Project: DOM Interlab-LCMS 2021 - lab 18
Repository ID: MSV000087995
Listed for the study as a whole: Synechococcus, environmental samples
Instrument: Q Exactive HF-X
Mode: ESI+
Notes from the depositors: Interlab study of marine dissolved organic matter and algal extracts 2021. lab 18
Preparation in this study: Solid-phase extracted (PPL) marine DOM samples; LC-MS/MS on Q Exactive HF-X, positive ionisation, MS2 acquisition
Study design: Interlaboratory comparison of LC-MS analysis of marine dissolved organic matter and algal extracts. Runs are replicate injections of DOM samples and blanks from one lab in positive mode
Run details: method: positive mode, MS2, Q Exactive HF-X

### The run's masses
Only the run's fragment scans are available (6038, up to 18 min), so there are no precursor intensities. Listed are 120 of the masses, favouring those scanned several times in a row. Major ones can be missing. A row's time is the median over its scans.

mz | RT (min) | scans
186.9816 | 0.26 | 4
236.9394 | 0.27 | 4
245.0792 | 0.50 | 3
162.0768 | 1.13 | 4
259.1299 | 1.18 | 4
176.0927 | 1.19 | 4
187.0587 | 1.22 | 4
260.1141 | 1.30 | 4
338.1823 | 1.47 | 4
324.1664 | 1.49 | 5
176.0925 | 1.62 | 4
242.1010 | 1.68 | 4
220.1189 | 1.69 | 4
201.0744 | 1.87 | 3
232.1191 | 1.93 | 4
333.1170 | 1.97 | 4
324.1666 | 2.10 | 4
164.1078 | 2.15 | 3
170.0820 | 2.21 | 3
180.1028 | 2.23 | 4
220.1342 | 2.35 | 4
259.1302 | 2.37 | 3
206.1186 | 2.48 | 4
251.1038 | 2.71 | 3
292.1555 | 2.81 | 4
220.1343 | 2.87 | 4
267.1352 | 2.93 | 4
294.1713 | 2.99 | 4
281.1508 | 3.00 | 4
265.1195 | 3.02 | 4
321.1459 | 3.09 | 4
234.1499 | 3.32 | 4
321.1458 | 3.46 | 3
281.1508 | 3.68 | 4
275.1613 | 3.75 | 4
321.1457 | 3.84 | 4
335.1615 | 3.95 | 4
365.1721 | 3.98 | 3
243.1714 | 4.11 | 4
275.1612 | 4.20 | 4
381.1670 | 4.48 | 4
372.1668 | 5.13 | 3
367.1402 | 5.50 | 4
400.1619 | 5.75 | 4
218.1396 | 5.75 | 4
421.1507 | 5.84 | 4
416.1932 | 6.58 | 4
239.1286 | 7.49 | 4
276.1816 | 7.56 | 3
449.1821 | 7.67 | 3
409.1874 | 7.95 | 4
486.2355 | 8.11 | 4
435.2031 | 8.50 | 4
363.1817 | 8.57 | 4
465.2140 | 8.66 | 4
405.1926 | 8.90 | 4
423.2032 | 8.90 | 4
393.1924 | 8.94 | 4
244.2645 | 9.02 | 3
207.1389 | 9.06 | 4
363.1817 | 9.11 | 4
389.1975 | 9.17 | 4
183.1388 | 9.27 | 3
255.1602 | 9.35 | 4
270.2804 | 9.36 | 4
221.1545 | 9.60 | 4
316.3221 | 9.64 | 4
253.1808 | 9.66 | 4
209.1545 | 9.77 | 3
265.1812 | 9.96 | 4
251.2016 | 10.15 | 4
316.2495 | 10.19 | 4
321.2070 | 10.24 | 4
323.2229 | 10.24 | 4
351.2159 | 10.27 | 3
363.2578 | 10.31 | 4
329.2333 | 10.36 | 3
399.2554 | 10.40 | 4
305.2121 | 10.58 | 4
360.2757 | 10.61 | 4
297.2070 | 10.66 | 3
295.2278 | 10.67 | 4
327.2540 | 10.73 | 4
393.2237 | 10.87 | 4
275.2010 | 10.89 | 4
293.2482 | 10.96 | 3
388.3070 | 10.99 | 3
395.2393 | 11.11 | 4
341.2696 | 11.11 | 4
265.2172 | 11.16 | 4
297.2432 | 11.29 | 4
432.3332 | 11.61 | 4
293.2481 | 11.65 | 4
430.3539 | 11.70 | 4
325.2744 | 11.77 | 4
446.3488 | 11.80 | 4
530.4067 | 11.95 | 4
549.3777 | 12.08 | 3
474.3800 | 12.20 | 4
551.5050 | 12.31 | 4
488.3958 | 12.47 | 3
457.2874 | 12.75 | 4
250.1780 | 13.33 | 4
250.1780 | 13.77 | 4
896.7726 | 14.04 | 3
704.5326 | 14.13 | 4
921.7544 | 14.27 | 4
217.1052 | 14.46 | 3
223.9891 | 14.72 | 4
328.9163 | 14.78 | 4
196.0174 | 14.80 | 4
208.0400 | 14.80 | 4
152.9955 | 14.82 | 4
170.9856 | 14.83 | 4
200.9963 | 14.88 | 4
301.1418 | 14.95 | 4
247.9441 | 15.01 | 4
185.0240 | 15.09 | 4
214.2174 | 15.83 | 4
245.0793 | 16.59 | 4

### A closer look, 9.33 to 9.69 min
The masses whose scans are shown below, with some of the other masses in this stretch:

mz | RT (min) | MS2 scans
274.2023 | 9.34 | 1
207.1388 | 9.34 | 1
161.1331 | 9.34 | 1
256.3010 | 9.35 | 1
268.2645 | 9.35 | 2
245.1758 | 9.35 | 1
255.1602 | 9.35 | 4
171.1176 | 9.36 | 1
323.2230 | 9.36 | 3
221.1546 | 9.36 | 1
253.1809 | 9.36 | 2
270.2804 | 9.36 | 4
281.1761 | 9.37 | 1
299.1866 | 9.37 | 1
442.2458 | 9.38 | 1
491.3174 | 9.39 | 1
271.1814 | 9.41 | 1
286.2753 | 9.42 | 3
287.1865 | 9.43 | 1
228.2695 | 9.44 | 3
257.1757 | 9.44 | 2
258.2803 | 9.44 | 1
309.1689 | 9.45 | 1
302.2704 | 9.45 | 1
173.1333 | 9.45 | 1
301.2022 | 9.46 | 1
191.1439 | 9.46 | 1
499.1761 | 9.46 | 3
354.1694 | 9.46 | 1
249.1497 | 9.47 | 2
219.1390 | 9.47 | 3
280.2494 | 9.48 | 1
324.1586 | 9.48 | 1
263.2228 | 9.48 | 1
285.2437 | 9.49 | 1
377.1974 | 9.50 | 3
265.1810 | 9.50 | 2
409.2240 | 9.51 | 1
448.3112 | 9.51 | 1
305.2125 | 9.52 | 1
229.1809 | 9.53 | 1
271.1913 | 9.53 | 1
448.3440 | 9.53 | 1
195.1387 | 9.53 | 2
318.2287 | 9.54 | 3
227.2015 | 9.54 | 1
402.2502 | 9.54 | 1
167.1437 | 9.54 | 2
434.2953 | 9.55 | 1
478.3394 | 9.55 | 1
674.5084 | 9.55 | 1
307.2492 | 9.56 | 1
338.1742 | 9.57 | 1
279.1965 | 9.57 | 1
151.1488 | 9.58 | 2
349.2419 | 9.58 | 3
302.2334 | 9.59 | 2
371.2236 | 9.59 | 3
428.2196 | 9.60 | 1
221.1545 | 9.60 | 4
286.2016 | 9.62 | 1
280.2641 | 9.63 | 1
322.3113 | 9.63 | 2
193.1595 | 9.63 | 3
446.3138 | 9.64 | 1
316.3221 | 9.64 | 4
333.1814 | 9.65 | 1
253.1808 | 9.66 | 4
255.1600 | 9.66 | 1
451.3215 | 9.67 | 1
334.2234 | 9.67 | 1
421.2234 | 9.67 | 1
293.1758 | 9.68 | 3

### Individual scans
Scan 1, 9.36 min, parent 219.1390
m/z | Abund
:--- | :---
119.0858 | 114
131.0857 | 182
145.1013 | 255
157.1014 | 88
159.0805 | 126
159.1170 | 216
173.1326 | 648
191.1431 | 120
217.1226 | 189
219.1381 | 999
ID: The ion is C14H19O2+.
Peaks: 119.0858: C9H11+ | 131.0857: C10H11+ | 145.1013: C11H13+ | 157.1014: C12H13+ | 159.0805: C11H11O+ | 159.1170: C12H15+ | 173.1326: C13H17+ | 191.1431: C13H19O+ | 219.1381: precursor

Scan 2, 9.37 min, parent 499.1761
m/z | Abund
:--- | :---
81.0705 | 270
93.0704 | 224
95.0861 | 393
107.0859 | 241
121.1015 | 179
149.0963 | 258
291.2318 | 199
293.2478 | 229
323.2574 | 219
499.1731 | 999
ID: Low-mass fragments fit 121.1015 C9H13+, 107.0859 C8H11+, 95.0861 C7H11+, 93.0704 C7H9+, 81.0705 C6H9+. No formula scored well. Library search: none. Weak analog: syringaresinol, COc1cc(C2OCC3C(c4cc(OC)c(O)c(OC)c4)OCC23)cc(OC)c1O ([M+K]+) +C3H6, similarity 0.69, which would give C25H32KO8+.

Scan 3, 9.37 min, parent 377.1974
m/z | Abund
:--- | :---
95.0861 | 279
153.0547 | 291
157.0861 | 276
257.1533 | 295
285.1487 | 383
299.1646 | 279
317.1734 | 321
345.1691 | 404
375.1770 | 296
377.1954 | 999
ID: C21H29O6+; most likely C21H28O6 as [M+H]+. No structure assigned.
Peaks: 95.0861: C7H11+ | 153.0547: C8H9O3+ | 157.0861: C8H13O3+ | 257.1533: C17H21O2+ | 285.1487: C18H21O3+ | 299.1646: C19H23O3+ | 345.1691: C20H25O5+ | 377.1954: precursor

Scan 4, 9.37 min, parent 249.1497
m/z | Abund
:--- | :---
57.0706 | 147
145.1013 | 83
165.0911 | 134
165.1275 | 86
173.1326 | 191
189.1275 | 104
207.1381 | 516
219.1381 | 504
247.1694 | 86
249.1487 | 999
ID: C15H21O3+; most likely C15H20O3 as [M+H]+. No structure assigned.
Peaks: 57.0706: C4H9+ | 145.1013: C11H13+ | 165.0911: C10H13O2+ | 165.1275: C11H17O+ | 173.1326: C13H17+ | 189.1275: C13H17O+ | 207.1381: C13H19O2+ | 219.1381: C14H19O2+ | 249.1487: precursor

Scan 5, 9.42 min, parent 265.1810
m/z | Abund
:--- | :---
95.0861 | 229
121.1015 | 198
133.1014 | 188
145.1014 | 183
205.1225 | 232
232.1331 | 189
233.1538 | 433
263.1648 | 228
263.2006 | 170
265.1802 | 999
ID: The ion is C16H25O3+.
Peaks: 95.0861: C7H11+ | 121.1015: C9H13+ | 133.1014: C10H13+ | 145.1014: C11H13+ | 205.1225: C13H17O2+ | 233.1538: C15H21O2+ | 265.1802: precursor

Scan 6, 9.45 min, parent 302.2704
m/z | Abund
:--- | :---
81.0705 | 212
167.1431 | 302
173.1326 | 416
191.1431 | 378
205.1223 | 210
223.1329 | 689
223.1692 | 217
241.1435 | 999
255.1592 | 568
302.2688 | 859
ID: Low-mass fragments fit 81.0705 C6H9+. No formula scored well. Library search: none.

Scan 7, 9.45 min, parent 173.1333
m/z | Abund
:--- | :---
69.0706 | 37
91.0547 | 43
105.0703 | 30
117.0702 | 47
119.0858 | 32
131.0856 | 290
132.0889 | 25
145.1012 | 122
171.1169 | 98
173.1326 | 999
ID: The ion is C13H17+.
Peaks: 69.0706: C5H9+ | 91.0547: C7H7+ | 105.0703: C8H9+ | 117.0702: C9H9+ | 119.0858: C9H11+ | 131.0856: C10H11+ | 145.1012: C11H13+ | 173.1326: precursor

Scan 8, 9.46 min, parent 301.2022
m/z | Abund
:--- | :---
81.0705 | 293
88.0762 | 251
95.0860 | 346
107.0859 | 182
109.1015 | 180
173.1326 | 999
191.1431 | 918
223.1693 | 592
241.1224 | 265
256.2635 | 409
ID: C16H29O5+; most likely C16H28O5 as [M+H]+. No structure assigned.
Peaks: 81.0705: C6H9+ | 95.0860: C7H11+ | 107.0859: C8H11+ | 109.1015: C8H13+ | 173.1326: C13H17+ | 191.1431: C13H19O+ | 223.1693: C14H23O2+

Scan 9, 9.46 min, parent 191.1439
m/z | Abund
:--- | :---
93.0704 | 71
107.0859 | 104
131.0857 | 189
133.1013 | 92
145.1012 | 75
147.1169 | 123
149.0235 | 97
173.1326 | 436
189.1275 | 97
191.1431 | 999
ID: The ion is C13H19O+.
Peaks: 93.0704: C7H9+ | 107.0859: C8H11+ | 131.0857: C10H11+ | 133.1013: C10H13+ | 145.1012: C11H13+ | 147.1169: C11H15+ | 173.1326: C13H17+ | 191.1431: precursor

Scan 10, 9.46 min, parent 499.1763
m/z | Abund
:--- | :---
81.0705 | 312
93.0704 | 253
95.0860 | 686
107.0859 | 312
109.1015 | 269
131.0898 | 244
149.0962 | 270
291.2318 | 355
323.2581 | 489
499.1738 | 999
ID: Low-mass fragments fit 109.1015 C8H13+, 107.0859 C8H11+, 95.0860 C7H11+, 93.0704 C7H9+, 81.0705 C6H9+. No formula scored well. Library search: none.

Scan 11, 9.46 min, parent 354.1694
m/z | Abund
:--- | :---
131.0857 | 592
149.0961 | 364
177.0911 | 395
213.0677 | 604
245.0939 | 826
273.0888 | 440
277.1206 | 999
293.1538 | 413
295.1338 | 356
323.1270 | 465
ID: Likely metal adduct ion.

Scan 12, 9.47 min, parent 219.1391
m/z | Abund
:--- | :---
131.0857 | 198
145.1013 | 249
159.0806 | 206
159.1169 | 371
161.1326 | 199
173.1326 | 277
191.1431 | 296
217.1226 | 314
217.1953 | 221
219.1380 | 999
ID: The ion is C14H19O2+.
Peaks: 131.0857: C10H11+ | 145.1013: C11H13+ | 159.0806: C11H11O+ | 159.1169: C12H15+ | 161.1326: C12H17+ | 173.1326: C13H17+ | 191.1431: C13H19O+ | 219.1380: precursor

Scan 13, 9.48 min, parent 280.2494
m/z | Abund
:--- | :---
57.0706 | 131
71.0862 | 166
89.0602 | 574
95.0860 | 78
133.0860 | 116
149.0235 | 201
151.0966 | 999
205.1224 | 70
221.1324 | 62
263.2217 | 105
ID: Tentatively 2-[2-(2-octoxyethoxy)ethoxy]ethanol, CCCCCCCCOCCOCCOCCO (C14H30O4, [M+NH4]+).
Structure candidates for C14H30O4 [M+NH4]+, most likely first: 2-[2-(2-octoxyethoxy)ethoxy]ethanol, CCCCCCCCOCCOCCOCCO, p=54% | 2-[2-[2-(2-ethylhexoxy)ethoxy]ethoxy]ethanol, CCCCC(CC)COCCOCCOCCO, p=4% | none of these, p=42%
Peaks: 57.0706: C4H9+ | 71.0862: C5H11+ | 95.0860: C7H11+ | 151.0966: C6H15O4+ | 263.2217: C14H31O4+

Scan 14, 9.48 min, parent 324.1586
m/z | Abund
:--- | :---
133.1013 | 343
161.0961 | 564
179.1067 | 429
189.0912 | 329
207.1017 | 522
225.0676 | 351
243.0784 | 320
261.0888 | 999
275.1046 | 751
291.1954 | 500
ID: Low-mass fragments fit 133.1013 C10H13+. No formula scored well. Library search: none.

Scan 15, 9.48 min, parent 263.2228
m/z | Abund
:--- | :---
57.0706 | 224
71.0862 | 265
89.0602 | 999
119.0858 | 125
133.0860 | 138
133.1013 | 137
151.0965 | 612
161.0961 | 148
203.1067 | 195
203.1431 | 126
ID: Appears at about the same time as scan 13, and the two masses fit one molecule, C14H30O4, as [M+NH4]+ there and [M+H]+ here. Tentatively 2-[2-(2-octoxyethoxy)ethoxy]ethanol, CCCCCCCCOCCOCCOCCO or a related isomer (C14H30O4, [M+H]+).
Structure candidates for C14H30O4 [M+H]+, most likely first: 2-[2-(2-octoxyethoxy)ethoxy]ethanol, CCCCCCCCOCCOCCOCCO, p=37% | none of these, p=63%
Peaks: 57.0706: C4H9+ | 71.0862: C5H11+ | 119.0858: C9H11+ | 133.1013: C10H13+ | 151.0965: C6H15O4+

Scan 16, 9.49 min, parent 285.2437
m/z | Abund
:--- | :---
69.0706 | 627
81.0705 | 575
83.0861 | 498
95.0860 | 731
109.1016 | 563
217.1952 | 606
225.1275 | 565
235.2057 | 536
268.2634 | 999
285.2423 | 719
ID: C17H33O3+; most likely C17H32O3 as [M+H]+. No structure assigned.
Peaks: 69.0706: C5H9+ | 81.0705: C6H9+ | 83.0861: C6H11+ | 95.0860: C7H11+ | 109.1016: C8H13+ | 217.1952: C16H25+ | 235.2057: C16H27O+ | 285.2423: precursor

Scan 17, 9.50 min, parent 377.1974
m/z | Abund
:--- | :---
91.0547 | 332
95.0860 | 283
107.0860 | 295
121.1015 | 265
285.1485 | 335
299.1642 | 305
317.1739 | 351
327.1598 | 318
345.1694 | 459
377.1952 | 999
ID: C21H29O6+; most likely C21H28O6 as [M+H]+. No structure assigned.
Peaks: 91.0547: C7H7+ | 95.0860: C7H11+ | 107.0860: C8H11+ | 121.1015: C9H13+ | 285.1485: C18H21O3+ | 299.1642: C19H23O3+ | 317.1739: C19H25O4+ | 327.1598: C20H23O4+ | 345.1694: C20H25O5+ | 377.1952: precursor

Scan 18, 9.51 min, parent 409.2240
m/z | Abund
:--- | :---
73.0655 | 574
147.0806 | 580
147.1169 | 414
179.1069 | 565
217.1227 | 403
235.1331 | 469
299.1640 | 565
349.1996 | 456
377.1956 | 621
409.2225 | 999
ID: C22H33O7+; most likely C22H32O7 as [M+H]+. No structure assigned.
Peaks: 73.0655: C4H9O+ | 147.0806: C10H11O+ | 147.1169: C11H15+ | 179.1069: C11H15O2+ | 217.1227: C14H17O2+ | 235.1331: C14H19O3+ | 299.1640: C19H23O3+ | 349.1996: C20H29O5+ | 377.1956: C21H29O6+ | 409.2225: precursor

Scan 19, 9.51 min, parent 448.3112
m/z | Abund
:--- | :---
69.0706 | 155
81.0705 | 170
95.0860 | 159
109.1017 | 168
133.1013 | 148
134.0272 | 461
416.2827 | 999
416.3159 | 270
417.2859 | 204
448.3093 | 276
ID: Precursor loses CH4O to 416.2827. Low-mass fragments fit 133.1013 C10H13+, 109.1017 C8H13+, 95.0860 C7H11+, 81.0705 C6H9+, 69.0706 C5H9+. Ranked ion formulas (unconfirmed): C23H46NO5S+, score 0.26. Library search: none.

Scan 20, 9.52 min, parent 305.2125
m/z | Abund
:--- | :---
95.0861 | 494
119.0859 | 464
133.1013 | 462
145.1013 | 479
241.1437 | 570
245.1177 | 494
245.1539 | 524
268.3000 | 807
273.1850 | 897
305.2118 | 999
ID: C19H29O3+; most likely C19H28O3 as [M+H]+. No structure assigned.
Peaks: 95.0861: C7H11+ | 119.0859: C9H11+ | 133.1013: C10H13+ | 145.1013: C11H13+ | 245.1539: C16H21O2+ | 273.1850: C18H25O2+ | 305.2118: precursor

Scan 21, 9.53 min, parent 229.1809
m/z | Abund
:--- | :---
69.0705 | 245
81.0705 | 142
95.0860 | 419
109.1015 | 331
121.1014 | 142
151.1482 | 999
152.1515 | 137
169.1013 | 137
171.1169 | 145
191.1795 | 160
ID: C13H25O3+; most likely C13H24O3 as [M+H]+. No structure assigned.
Peaks: 69.0705: C5H9+ | 81.0705: C6H9+ | 95.0860: C7H11+ | 109.1015: C8H13+ | 121.1014: C9H13+ | 151.1482: C11H19+

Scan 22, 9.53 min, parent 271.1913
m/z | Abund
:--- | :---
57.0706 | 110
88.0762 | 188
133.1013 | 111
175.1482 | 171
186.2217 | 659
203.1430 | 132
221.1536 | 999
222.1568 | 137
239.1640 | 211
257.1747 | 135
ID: Tentative composition C15H27O4+.
Peaks: 57.0706: C4H9+ | 133.1013: C10H13+ | 175.1482: C13H19+ | 203.1430: C14H19O+ | 221.1536: C14H21O2+ | 239.1640: C14H23O3+ | 257.1747: C14H25O4+

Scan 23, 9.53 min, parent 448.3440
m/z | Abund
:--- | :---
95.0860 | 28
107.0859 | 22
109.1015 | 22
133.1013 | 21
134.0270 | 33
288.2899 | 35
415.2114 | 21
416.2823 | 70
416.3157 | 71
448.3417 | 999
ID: Tentative composition C27H46NO4+.
Peaks: 95.0860: C7H11+ | 107.0859: C8H11+ | 109.1015: C8H13+ | 133.1013: C10H13+ | 288.2899: C17H38NO2+ | 416.3157: C26H42NO3+ | 448.3417: precursor

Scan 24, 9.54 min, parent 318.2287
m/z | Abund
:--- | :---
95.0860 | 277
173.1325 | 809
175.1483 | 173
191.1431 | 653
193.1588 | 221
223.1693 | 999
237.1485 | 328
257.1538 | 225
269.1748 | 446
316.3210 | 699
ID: Appears at about the same time as scan 8, and the two masses fit one molecule, C16H28O5, as [M+H]+ there and [M+NH4]+ here. So this ion is probably C16H32NO5+.
Peaks: 95.0860: C7H11+ | 173.1325: C13H17+ | 175.1483: C13H19+ | 191.1431: C13H19O+ | 193.1588: C13H21O+ | 223.1693: C14H23O2+ | 237.1485: C14H21O3+ | 269.1748: C15H25O4+

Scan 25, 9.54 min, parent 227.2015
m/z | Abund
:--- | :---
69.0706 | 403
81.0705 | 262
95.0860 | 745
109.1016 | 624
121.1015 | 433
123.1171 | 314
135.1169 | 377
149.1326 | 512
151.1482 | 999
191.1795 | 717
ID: C14H27O2+; most likely C14H26O2 as [M+H]+. No structure assigned.
Peaks: 69.0706: C5H9+ | 81.0705: C6H9+ | 95.0860: C7H11+ | 109.1016: C8H13+ | 121.1015: C9H13+ | 123.1171: C9H15+ | 149.1326: C11H17+ | 151.1482: C11H19+ | 191.1795: C14H23+

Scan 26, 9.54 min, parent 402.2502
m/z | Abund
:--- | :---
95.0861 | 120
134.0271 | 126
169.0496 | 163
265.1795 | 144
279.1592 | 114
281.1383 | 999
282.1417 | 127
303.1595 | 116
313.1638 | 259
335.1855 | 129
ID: Low-mass fragments fit 95.0861 C7H11+. No formula scored well. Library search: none.

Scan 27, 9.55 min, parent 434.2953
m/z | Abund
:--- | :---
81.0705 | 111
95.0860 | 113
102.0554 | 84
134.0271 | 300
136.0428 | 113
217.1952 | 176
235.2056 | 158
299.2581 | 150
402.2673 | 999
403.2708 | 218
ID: C22H44NO5S+; most likely C22H43NO5S as [M+H]+. No structure assigned.
Peaks: 81.0705: C6H9+ | 95.0860: C7H11+ | 102.0554: C4H8NO2+ | 134.0271: C4H8NO2S+ | 136.0428: C4H10NO2S+ | 217.1952: C16H25+ | 235.2056: C16H27O+ | 299.2581: C18H35O3+ | 402.2673: C21H40NO4S+

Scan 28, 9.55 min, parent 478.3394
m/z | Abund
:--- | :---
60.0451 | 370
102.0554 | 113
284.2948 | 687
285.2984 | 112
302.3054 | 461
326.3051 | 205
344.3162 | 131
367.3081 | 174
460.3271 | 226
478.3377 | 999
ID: C24H48NO8+; most likely C24H47NO8 as [M+H]+. No structure assigned.
Peaks: 60.0451: C2H6NO+ | 102.0554: C4H8NO2+ | 284.2948: C18H38NO+ | 302.3054: C18H40NO2+ | 326.3051: C20H40NO2+ | 344.3162: C20H42NO3+ | 460.3271: C24H46NO7+ | 478.3377: precursor

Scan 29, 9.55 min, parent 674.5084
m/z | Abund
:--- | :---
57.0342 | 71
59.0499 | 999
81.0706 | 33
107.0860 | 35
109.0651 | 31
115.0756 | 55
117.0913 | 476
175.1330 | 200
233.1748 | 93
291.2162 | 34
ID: PPG (11), CC(O)COC(C)COC(C)COC(C)COC(C)COC(C)COC(C)COC(C)COC(C)COC(C)COC(C)CO; C33H68O12, [M+NH4]+. No standard was run.
Structure candidates for C33H68O12 [M+NH4]+, most likely first: PPG (11), CC(O)COC(C)COC(C)COC(C)COC(C)COC(C)COC(C)COC(C)COC(C)COC(C)COC(C)CO, p=91% | none of these, p=9%
Peaks: 57.0342: C3H5O+ | 59.0499: C3H7O+ | 115.0756: C6H11O2+ | 117.0913: C6H13O2+ | 175.1330: C9H19O3+ | 233.1748: C12H25O4+

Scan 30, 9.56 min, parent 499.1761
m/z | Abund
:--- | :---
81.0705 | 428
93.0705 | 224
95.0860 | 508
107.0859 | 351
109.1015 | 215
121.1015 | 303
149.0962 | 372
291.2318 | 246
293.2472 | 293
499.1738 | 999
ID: Ion C25H32KO8+; neutral C25H32O8, RDBE 10; structure open.
Peaks: 81.0705: C6H9+ | 93.0705: C7H9+ | 95.0860: C7H11+ | 107.0859: C8H11+ | 109.1015: C8H13+ | 121.1015: C9H13+ | 149.0962: C10H13O+ | 499.1738: precursor

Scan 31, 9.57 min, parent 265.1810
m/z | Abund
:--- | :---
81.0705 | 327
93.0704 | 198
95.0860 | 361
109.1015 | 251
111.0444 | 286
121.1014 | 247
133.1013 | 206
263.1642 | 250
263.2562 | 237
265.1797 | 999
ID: The ion is C16H25O3+.
Peaks: 81.0705: C6H9+ | 93.0704: C7H9+ | 95.0860: C7H11+ | 109.1015: C8H13+ | 111.0444: C6H7O2+ | 121.1014: C9H13+ | 133.1013: C10H13+ | 265.1797: precursor

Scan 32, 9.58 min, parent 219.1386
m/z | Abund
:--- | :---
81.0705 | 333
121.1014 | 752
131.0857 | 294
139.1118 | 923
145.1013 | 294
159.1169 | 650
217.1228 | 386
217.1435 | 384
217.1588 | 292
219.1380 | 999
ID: The ion is C14H19O2+. This scan alone may not settle the call.
Peaks: 81.0705: C6H9+ | 121.1014: C9H13+ | 131.0857: C10H11+ | 139.1118: C9H15O+ | 145.1013: C11H13+ | 159.1169: C12H15+ | 219.1380: precursor

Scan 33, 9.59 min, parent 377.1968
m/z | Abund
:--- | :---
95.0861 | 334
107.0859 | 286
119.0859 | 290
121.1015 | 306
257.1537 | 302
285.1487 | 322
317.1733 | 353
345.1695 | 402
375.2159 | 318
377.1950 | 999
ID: C21H29O6+; most likely C21H28O6 as [M+H]+. No structure assigned.
Peaks: 95.0861: C7H11+ | 107.0859: C8H11+ | 119.0859: C9H11+ | 121.1015: C9H13+ | 257.1537: C17H21O2+ | 285.1487: C18H21O3+ | 345.1695: C20H25O5+ | 377.1950: precursor

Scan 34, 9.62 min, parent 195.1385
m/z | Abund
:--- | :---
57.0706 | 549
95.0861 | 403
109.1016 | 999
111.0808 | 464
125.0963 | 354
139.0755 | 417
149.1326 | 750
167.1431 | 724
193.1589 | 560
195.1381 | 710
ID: The ion is C12H19O2+.
Peaks: 57.0706: C4H9+ | 95.0861: C7H11+ | 109.1016: C8H13+ | 111.0808: C7H11O+ | 125.0963: C8H13O+ | 139.0755: C8H11O2+ | 149.1326: C11H17+ | 167.1431: C11H19O+ | 195.1381: precursor

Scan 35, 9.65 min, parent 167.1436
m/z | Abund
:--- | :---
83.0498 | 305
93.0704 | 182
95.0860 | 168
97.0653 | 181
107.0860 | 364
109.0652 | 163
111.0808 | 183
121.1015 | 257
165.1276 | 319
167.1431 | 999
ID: C11H19O+; most likely C11H18O as [M+H]+. No structure assigned.
Structure candidates for C11H18O [M+H]+, most likely first: 2,4-Undecadienal, CCCCCCC=CC=CC=O, p=25% | undec-4-en-1-yn-3-ol, C#CC(O)C=CCCCCCC, p=11% | none of these, p=64%
Peaks: 83.0498: C5H7O+ | 93.0704: C7H9+ | 95.0860: C7H11+ | 97.0653: C6H9O+ | 107.0860: C8H11+ | 109.0652: C7H9O+ | 111.0808: C7H11O+ | 121.1015: C9H13+ | 167.1431: precursor

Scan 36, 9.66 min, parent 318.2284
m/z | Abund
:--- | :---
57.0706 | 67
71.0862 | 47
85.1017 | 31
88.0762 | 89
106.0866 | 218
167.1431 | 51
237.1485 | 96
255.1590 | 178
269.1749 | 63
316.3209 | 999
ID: This mass peaks at the same time as that of scan 8, and the two masses fit one molecule, C16H28O5, as [M+H]+ there and [M+NH4]+ here. The ion is then C16H32NO5+.

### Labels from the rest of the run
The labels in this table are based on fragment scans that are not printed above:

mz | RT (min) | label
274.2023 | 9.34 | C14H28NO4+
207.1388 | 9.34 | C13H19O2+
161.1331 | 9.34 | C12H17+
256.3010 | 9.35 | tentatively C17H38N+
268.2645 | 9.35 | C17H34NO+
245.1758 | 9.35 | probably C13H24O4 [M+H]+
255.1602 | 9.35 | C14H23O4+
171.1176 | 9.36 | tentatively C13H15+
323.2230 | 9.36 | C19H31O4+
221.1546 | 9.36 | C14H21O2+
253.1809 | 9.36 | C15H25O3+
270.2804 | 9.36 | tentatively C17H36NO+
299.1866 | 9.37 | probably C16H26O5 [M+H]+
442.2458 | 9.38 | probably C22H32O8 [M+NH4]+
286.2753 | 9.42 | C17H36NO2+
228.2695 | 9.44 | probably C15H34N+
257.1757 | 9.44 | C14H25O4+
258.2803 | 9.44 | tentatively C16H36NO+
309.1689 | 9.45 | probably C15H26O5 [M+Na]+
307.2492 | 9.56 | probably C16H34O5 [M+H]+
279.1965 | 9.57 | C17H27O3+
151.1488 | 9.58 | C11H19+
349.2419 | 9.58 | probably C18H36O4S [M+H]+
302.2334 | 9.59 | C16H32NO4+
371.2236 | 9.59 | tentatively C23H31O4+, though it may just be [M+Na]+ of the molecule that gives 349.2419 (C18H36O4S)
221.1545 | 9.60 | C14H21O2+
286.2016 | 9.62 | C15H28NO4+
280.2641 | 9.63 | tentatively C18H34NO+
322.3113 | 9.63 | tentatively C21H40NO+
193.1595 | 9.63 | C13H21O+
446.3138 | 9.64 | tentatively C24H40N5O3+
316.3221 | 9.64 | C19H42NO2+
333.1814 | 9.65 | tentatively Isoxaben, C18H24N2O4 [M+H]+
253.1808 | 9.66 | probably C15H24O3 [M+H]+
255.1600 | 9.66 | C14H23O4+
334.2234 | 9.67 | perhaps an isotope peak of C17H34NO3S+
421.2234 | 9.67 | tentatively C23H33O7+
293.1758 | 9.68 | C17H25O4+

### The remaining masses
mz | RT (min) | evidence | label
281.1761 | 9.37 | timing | probably [M+H-H2O]+ of the molecule that gives 299.1866 (C16H26O5)
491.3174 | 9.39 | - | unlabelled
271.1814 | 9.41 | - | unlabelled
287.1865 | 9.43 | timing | probably [M+H]+ of the molecule that gives 309.1689 (C15H26O5)
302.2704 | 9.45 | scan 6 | unlabelled
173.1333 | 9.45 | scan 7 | C13H17+
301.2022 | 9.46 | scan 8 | probably C16H28O5 [M+H]+
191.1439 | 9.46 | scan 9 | C13H19O+
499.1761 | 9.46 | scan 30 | C25H32KO8+
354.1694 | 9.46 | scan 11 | probably a metal adduct ion
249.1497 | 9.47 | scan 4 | probably C15H20O3 [M+H]+
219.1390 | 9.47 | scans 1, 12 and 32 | C14H19O2+
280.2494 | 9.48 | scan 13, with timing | probably [M+NH4]+ of the molecule that gives 263.2228 (tentatively 2-[2-(2-octoxyethoxy)ethoxy]ethanol or an isomer), usually a lab contaminant
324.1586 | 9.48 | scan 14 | unlabelled
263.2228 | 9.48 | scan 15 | tentatively 2-[2-(2-octoxyethoxy)ethoxy]ethanol or an isomer, C14H30O4 [M+H]+, usually a lab contaminant
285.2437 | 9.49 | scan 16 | probably C17H32O3 [M+H]+
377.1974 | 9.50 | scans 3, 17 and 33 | probably C21H28O6 [M+H]+
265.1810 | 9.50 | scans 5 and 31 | C16H25O3+
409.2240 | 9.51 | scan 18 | probably C22H32O7 [M+H]+
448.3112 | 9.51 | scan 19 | unlabelled
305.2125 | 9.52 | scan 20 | probably C19H28O3 [M+H]+
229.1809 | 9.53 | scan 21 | probably C13H24O3 [M+H]+
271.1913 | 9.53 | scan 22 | tentatively C15H27O4+
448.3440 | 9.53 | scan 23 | tentatively C27H46NO4+
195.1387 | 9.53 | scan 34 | C12H19O2+
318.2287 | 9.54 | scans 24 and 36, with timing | probably [M+NH4]+ of the molecule that gives 301.2022 (C16H28O5)
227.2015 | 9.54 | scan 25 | probably C14H26O2 [M+H]+
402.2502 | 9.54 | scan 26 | unlabelled
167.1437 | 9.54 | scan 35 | probably C11H18O [M+H]+
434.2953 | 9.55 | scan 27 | probably C22H43NO5S [M+H]+
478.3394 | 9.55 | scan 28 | probably C24H47NO8 [M+H]+
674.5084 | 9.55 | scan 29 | PPG (11), C33H68O12 [M+NH4]+, usually a lab contaminant
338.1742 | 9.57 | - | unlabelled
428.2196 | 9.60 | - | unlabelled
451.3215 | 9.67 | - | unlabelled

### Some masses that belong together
- At 9.37 min, 2 masses probably come from one molecule, C16H26O5: 299.1866 [M+H]+ and 281.1761 [M+H-H2O]+.
- At 9.45 min, 2 masses probably come from one molecule, C15H26O5: 309.1689 [M+Na]+ and 287.1865 [M+H]+.
- At 9.46 min, 2 masses probably come from one molecule, C16H28O5: 301.2022 [M+H]+ and 318.2287 [M+NH4]+.
- At 9.48 min, 2 masses probably come from one molecule, tentatively 2-[2-(2-octoxyethoxy)ethoxy]ethanol or an isomer (C14H30O4), usually a lab contaminant: 263.2228 [M+H]+ and 280.2494 [M+NH4]+.